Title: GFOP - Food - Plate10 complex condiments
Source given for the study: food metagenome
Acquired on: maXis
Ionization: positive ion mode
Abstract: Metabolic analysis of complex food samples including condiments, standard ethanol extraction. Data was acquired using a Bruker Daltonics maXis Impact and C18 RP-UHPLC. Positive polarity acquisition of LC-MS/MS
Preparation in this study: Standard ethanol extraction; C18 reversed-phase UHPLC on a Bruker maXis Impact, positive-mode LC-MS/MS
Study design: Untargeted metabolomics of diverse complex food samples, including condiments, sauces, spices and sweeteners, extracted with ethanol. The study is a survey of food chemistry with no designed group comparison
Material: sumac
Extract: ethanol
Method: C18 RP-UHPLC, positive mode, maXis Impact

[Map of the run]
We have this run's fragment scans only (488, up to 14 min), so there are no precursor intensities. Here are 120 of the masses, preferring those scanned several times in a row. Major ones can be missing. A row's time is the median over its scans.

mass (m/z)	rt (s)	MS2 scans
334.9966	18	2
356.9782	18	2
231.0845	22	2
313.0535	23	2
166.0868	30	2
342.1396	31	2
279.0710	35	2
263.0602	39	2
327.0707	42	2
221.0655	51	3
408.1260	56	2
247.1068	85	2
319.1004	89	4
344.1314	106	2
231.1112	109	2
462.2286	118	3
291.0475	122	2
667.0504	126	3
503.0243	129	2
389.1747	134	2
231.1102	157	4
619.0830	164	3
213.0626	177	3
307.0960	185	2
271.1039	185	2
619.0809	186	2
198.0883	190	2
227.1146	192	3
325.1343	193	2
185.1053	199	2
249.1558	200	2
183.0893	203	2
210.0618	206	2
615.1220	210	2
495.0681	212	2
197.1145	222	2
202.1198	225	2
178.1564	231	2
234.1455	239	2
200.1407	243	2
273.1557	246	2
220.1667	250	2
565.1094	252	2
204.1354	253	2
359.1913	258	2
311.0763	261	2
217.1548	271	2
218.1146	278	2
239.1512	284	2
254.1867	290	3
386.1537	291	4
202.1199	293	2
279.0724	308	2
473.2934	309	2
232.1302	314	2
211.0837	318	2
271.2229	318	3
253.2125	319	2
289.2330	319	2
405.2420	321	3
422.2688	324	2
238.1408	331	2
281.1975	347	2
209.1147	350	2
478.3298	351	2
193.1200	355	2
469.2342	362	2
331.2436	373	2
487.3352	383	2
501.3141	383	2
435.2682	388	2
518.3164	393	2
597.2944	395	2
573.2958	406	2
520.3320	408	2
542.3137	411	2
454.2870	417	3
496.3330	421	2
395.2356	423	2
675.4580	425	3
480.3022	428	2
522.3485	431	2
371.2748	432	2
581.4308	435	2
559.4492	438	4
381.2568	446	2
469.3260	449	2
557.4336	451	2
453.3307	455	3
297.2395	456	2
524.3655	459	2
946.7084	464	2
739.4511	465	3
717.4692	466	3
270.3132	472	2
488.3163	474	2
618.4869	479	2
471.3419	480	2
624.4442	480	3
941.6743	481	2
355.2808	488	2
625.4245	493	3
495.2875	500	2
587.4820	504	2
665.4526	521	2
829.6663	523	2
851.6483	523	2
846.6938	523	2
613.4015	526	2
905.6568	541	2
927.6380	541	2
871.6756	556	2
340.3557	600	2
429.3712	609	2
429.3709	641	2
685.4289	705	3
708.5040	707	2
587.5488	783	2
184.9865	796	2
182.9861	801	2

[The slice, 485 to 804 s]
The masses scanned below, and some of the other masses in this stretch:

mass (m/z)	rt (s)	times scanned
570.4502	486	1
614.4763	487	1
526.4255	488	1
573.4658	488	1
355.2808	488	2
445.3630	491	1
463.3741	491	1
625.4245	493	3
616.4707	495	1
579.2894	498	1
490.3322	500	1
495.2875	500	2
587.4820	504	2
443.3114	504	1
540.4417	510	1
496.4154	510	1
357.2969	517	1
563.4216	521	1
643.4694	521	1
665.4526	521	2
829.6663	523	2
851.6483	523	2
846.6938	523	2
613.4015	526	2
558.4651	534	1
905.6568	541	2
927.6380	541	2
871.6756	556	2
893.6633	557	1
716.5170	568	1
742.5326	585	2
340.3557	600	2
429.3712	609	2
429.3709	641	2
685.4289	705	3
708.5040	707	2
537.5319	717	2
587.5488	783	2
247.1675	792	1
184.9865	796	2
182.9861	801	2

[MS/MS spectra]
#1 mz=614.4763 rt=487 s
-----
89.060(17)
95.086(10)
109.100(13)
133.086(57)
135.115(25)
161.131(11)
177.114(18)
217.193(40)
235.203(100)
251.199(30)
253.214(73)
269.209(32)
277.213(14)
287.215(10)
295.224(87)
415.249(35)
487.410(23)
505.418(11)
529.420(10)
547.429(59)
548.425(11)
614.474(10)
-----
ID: Low-mass fragments fit 95.086 C7H11+, 89.060 C4H9O2+.

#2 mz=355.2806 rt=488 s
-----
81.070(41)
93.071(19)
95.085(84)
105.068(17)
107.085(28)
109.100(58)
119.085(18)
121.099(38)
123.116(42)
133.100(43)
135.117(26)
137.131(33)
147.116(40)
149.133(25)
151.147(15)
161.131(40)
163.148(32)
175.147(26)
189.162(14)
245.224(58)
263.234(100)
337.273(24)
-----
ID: Low-mass fragments fit 149.133 C11H17+, 147.116 C11H15+, 135.117 C10H15+, 133.100 C10H13+, 119.085 C9H11+, 109.100 C8H13+, 107.085 C8H11+, 95.085 C7H11+, 93.071 C7H9+, 81.070 C6H9+. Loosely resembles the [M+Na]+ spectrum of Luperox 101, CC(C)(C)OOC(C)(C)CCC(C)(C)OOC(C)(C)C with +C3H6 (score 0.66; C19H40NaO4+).

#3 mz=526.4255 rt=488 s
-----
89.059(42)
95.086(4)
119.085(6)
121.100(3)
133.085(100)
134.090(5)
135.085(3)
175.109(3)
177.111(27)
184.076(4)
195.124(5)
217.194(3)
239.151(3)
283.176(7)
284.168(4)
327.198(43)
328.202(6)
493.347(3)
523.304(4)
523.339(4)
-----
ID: Low-mass fragments fit 119.085 C9H11+, 89.059 C4H9O2+.

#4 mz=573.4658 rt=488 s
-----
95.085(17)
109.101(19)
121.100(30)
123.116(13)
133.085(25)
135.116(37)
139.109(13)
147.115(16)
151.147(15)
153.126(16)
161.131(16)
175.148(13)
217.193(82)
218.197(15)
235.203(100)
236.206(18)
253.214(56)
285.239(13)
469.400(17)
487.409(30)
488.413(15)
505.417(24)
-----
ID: Low-mass fragments fit 135.116 C10H15+, 123.116 C9H15+, 109.101 C8H13+, 95.085 C7H11+.

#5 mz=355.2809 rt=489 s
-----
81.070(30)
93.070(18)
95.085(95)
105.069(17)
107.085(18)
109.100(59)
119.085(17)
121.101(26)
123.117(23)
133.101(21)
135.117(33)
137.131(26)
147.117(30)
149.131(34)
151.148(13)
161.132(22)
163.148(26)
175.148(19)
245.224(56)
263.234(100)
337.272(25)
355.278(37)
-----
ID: Low-mass fragments fit 151.148 C11H19+, 147.117 C11H15+, 135.117 C10H15+, 133.101 C10H13+, 123.117 C9H15+, 121.101 C9H13+, 119.085 C9H11+, 107.085 C8H11+, 105.069 C8H9+, 95.085 C7H11+, 93.070 C7H9+, 81.070 C6H9+. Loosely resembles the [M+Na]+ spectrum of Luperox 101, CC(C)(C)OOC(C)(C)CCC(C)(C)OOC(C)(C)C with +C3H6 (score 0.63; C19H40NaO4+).

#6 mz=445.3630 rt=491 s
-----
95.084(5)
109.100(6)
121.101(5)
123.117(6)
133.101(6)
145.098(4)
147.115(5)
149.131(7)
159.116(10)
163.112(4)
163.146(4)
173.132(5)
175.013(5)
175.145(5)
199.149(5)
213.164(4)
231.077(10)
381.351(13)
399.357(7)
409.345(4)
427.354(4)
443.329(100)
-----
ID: Low-mass fragments fit 159.116 C12H15+, 133.101 C10H13+, 123.117 C9H15+.

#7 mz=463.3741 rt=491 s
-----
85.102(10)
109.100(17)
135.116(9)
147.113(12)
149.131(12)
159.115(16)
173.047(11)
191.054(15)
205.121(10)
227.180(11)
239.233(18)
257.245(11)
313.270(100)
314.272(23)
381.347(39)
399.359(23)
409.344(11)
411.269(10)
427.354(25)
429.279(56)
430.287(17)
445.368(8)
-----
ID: Precursor loses 2 H2O to 427.354, CH2O2 + H2O to 399.359. Low-mass fragments fit 85.102 C6H13+.

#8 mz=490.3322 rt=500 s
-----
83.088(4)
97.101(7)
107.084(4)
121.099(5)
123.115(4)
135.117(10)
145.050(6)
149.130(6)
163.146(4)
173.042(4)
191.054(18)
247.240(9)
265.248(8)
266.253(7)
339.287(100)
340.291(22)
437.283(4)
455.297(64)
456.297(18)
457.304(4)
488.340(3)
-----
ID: Low-mass fragments fit 135.117 C10H15+, 97.101 C7H13+.

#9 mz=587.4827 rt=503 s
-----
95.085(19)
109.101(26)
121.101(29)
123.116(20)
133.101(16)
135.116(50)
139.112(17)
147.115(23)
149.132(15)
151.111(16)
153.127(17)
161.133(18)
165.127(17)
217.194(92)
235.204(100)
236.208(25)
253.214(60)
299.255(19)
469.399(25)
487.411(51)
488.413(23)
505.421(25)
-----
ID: Low-mass fragments fit 161.133 C12H17+, 149.132 C11H17+, 139.112 C9H15O+, 135.116 C10H15+, 133.101 C10H13+, 123.116 C9H15+, 121.101 C9H13+, 109.101 C8H13+, 95.085 C7H11+.

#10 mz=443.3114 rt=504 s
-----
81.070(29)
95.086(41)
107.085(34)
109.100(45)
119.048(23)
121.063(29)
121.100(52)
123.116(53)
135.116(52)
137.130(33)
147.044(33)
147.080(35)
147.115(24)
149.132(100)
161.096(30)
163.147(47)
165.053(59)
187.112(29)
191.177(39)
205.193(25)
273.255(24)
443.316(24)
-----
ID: Low-mass fragments fit 163.147 C12H19+, 149.132 C11H17+, 135.116 C10H15+, 109.100 C8H13+, 107.085 C8H11+, 95.086 C7H11+, 81.070 C6H9+.

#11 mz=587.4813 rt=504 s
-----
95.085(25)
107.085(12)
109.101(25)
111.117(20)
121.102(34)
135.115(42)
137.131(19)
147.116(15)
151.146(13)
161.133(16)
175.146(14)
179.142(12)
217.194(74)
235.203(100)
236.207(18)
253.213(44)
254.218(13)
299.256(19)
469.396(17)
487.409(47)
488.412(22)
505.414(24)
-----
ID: Low-mass fragments fit 161.133 C12H17+, 147.116 C11H15+, 111.117 C8H15+, 109.101 C8H13+, 107.085 C8H11+, 95.085 C7H11+.

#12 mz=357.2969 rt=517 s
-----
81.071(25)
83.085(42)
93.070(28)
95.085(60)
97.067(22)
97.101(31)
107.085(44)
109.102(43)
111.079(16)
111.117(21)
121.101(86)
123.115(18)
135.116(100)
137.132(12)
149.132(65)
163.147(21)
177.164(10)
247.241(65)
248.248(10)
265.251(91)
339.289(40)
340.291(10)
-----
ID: Ion C21H41O4+, likely [M+H]+ of C21H40O4; structure open. Likely class: Glycerolipids.
Peaks:
83.085: C6H11+
93.070: C7H9+
95.085: C7H11+
97.101: C7H13+
107.085: C8H11+
109.102: C8H13+
111.079: C7H11O+
111.117: C8H15+
121.101: C9H13+
135.116: C10H15+
137.132: C10H17+
149.132: C11H17+
163.147: C12H19+
177.164: C13H21+
247.241: C18H31+
265.251: C18H33O+ (loss of C3H8O3)
339.289: C21H39O3+ (loss of H2O)

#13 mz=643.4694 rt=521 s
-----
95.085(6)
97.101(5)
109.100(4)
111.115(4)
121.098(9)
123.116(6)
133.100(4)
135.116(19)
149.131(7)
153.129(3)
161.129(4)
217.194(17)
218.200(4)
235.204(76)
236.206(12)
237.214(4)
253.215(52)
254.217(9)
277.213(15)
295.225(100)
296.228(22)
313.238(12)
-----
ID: Tentatively the lipid PA 33:1 (C36H69O8P, [M+H-H2O]+).
Peaks:
95.085: C7H11+
97.101: C7H13+
109.100: C8H13+
123.116: C9H15+
135.116: C10H15+
149.131: C11H17+
217.194: C16H25+
253.215: C16H29O2+
295.225: C18H31O3+
313.238: C18H33O4+

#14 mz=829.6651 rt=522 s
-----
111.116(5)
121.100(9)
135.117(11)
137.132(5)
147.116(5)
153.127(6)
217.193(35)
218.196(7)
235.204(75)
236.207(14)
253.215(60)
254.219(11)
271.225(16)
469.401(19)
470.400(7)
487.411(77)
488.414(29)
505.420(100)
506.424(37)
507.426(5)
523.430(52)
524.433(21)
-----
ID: Low-mass fragments fit 147.116 C11H15+, 137.132 C10H17+, 135.117 C10H15+, 121.100 C9H13+, 111.116 C8H15+.

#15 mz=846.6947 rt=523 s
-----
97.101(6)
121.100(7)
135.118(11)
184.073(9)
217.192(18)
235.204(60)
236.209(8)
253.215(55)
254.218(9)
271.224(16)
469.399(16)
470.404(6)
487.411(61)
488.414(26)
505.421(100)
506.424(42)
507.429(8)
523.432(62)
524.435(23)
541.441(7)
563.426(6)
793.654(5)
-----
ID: Low-mass fragments fit 135.118 C10H15+, 97.101 C7H13+.

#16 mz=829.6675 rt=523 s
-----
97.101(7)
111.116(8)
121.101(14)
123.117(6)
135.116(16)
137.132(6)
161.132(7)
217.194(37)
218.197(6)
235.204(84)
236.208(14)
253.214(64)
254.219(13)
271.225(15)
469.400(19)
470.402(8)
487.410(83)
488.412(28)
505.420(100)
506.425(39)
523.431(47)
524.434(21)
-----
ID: Low-mass fragments fit 161.132 C12H17+, 137.132 C10H17+, 135.116 C10H15+, 123.117 C9H15+, 121.101 C9H13+, 111.116 C8H15+, 97.101 C7H13+.

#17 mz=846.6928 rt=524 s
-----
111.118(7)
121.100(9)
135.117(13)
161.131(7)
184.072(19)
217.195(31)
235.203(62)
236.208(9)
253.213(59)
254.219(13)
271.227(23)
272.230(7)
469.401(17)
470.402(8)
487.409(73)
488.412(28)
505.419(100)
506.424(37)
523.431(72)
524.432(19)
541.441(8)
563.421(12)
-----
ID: Low-mass fragments fit 135.117 C10H15+, 111.118 C8H15+.

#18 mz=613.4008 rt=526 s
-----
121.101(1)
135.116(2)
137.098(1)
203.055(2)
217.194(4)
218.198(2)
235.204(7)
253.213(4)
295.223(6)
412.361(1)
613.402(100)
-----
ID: Low-mass fragments fit 135.116 C10H15+, 121.101 C9H13+.

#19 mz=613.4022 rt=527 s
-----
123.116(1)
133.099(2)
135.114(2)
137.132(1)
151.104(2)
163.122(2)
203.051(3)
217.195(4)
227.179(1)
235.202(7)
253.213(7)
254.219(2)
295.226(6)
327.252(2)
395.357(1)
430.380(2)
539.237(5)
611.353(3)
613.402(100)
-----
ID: Low-mass fragments fit 137.132 C10H17+, 123.116 C9H15+.

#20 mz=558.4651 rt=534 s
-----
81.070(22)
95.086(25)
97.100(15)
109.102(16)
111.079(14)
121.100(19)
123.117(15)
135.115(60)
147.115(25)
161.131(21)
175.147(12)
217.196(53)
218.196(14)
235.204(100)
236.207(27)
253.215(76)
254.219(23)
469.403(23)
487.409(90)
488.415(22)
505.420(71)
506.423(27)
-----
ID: Low-mass fragments fit 123.117 C9H15+, 109.102 C8H13+, 97.100 C7H13+, 95.086 C7H11+, 81.070 C6H9+.

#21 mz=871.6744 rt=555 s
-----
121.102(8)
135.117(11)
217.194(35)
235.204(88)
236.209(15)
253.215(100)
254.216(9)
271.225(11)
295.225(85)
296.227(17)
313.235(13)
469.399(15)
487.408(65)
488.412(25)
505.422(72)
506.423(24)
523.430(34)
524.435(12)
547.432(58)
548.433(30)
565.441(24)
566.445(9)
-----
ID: Low-mass fragments fit 135.117 C10H15+, 121.102 C9H13+.

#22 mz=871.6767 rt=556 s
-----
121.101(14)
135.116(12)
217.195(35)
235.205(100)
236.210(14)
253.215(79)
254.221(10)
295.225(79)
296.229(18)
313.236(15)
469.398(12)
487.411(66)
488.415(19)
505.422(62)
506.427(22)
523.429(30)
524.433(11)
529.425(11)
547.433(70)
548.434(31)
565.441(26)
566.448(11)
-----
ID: Low-mass fragments fit 135.116 C10H15+, 121.101 C9H13+.

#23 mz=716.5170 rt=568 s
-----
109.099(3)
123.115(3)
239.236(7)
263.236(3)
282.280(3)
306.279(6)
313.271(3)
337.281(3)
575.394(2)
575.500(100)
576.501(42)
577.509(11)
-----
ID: Ion formula C39H75NO8P+; adduct and structure open. Likely class: Glycerophospholipids.
Peaks:
239.236: C16H31O+
306.279: C20H36NO+
575.500: C37H67O4+

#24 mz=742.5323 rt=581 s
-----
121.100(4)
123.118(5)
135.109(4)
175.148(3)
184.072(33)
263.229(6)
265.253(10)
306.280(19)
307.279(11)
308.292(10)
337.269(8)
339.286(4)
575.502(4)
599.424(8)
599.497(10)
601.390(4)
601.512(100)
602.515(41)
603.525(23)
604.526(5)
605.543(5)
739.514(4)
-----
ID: Ion formula C41H77NO8P+; adduct and structure open. Likely class: Glycerophospholipids.
Peaks:
265.253: C18H33O+
306.280: C20H36NO+
575.502: C37H67O4+

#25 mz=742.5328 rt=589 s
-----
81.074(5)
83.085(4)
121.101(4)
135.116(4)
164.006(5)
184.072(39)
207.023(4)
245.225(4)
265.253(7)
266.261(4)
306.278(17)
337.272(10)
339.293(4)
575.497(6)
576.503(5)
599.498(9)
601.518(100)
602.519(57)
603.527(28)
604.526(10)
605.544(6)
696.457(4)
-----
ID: Ion formula C41H77NO8P+; adduct and structure open. Likely class: Glycerophospholipids.
Peaks:
83.085: C6H11+
121.101: C9H13+
135.116: C10H15+
184.072: C5H15NO4P+
265.253: C18H33O+
306.278: C20H36NO+
337.272: C21H37O3+
601.518: C39H69O4+

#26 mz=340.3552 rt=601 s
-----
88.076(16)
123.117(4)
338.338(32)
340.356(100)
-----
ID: Ion formula C22H46NO+; adduct and structure open. A better scan would help confirm this.

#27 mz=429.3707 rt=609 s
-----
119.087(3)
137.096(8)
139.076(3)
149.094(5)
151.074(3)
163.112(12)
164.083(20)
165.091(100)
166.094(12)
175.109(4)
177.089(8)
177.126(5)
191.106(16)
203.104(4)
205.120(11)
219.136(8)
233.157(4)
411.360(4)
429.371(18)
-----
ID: Ion C29H49O2+, likely [M+H]+ of C29H48O2; structure open. Likely class: Prenol lipids.
Peaks:
137.096: C9H13O+
163.112: C11H15O+
164.083: C10H12O2+•
165.091: C10H13O2+
177.126: C12H17O+
191.106: C12H15O2+
411.360: C29H47O+ (loss of H2O)
429.371: C29H49O2+ precursor

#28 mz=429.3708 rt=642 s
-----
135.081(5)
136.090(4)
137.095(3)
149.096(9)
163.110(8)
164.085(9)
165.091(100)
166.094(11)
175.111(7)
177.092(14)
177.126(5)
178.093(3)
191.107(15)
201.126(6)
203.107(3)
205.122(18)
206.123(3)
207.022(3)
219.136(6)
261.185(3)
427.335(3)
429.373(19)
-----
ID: Ion formula C29H49O2+; adduct and structure open. Likely class: Prenol lipids.
Ranked candidates for C29H48O2 [M+H]+:
0.26 Cc1c(C)c2c(c(C)c1O)CCC(C)(C=CCC(C)CCCC(C)CCCC(C)C)O2
0.74 other
Peaks:
135.081: C9H11O+
149.096: C10H13O+
165.091: C10H13O2+
175.111: C12H15O+
177.126: C12H17O+
191.107: C12H15O2+
205.122: C13H17O2+
219.136: C14H19O2+
429.373: C29H49O2+ precursor

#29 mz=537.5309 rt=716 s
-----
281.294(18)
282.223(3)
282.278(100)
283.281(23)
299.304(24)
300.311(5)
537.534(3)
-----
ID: Tentatively N-[2-(hexadecanoylamino)ethyl]hexadecanamide, CCCCCCCCCCCCCCCC(=O)NCCNC(=O)CCCCCCCCCCCCCCC or a related isomer (C34H68N2O2, [M+H]+). Likely class: Fatty Acyls.
Peaks:
281.294: C18H37N2+
282.278: C18H36NO+
299.304: C18H39N2O+
537.534: C34H69N2O2+ precursor

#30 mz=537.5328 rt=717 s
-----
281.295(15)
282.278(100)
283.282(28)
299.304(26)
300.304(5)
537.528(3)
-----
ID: Tentatively N-[2-(hexadecanoylamino)ethyl]hexadecanamide, CCCCCCCCCCCCCCCC(=O)NCCNC(=O)CCCCCCCCCCCCCCC or a related isomer (C34H68N2O2, [M+H]+). Likely class: Fatty Acyls.
Peaks:
281.295: C18H37N2+
282.278: C18H36NO+
299.304: C18H39N2O+
537.528: C34H69N2O2+ precursor

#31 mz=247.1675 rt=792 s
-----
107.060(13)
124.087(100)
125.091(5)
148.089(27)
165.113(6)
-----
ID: Ion formula probably C12H19N6+.
Peaks:
107.060: C6H7N2+
124.087: C6H10N3+
165.113: C8H13N4+ (loss of C4H6N2)

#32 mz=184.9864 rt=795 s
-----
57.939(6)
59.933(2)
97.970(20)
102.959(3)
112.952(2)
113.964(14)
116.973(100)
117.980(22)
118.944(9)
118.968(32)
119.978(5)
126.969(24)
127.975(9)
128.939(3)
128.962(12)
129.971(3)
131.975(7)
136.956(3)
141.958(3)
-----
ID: Likely inorganic or metal-containing ion.

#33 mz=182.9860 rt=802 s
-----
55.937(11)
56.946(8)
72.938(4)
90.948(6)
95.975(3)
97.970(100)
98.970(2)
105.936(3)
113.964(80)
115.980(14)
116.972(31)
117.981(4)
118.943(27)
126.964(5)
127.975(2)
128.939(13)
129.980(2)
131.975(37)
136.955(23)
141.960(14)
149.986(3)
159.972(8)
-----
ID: Likely inorganic or metal-containing ion.

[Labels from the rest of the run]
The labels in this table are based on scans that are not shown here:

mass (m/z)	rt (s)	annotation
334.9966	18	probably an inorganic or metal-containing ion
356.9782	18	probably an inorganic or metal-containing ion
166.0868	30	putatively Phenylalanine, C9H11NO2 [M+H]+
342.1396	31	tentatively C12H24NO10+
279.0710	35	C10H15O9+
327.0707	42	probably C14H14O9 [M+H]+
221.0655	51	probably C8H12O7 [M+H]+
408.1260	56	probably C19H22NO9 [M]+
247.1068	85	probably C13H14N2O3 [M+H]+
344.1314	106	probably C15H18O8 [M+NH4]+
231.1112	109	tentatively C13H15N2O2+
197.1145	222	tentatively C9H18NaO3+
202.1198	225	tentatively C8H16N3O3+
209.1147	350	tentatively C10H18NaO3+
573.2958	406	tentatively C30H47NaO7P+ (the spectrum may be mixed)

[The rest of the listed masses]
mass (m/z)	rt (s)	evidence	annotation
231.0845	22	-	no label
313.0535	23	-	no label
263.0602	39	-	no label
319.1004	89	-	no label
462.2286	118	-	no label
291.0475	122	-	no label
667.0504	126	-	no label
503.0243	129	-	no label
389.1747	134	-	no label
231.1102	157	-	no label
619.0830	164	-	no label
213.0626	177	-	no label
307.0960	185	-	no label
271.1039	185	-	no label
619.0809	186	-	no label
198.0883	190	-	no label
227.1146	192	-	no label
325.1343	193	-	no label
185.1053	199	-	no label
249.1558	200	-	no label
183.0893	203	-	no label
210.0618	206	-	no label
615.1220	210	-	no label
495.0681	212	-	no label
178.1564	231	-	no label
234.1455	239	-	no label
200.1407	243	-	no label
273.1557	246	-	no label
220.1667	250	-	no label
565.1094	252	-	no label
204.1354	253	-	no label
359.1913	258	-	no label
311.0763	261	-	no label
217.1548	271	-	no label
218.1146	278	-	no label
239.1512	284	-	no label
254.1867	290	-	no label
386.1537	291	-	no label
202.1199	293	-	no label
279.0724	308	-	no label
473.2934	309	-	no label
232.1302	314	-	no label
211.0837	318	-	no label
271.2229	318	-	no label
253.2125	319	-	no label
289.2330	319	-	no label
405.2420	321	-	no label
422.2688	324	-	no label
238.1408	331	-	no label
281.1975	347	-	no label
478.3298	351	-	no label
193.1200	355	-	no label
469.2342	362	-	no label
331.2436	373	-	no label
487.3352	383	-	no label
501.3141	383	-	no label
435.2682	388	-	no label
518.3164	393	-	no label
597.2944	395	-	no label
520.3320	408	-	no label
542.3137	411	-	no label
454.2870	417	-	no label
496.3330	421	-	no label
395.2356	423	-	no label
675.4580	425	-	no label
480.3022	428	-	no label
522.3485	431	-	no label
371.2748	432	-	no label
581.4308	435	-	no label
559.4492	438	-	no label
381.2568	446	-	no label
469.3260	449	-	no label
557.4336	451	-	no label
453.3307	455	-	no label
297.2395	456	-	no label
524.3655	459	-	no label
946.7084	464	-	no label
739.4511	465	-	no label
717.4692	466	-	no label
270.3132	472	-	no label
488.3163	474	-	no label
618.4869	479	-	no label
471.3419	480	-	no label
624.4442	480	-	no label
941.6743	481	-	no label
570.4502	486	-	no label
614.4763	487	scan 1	no label
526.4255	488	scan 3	no label
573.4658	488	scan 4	no label
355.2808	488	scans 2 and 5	no label
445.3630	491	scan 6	no label
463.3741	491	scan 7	no label
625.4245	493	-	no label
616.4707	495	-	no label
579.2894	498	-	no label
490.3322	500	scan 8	no label
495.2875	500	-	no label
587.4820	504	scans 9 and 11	no label
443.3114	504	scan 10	no label
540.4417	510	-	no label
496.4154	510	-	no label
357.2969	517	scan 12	probably C21H40O4 [M+H]+
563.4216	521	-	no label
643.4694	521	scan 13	tentatively PA 33:1, C36H69O8P [M+H-H2O]+
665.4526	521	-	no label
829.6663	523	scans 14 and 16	no label
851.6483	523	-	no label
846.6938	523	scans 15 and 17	no label
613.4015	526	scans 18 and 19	no label
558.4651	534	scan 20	no label
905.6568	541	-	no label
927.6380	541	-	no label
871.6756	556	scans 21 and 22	no label
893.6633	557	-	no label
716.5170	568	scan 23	C39H75NO8P+
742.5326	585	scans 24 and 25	C41H77NO8P+
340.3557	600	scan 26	probably C22H46NO+
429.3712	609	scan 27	probably C29H48O2 [M+H]+
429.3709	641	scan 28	C29H49O2+
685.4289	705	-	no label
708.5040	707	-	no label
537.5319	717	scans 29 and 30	tentatively N-[2-(hexadecanoylamino)ethyl]hexadecanamide or an isomer, C34H68N2O2 [M+H]+, usually a lab contaminant
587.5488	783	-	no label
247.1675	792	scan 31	tentatively C12H19N6+
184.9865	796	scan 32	probably an inorganic or metal-containing ion
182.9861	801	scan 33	probably an inorganic or metal-containing ion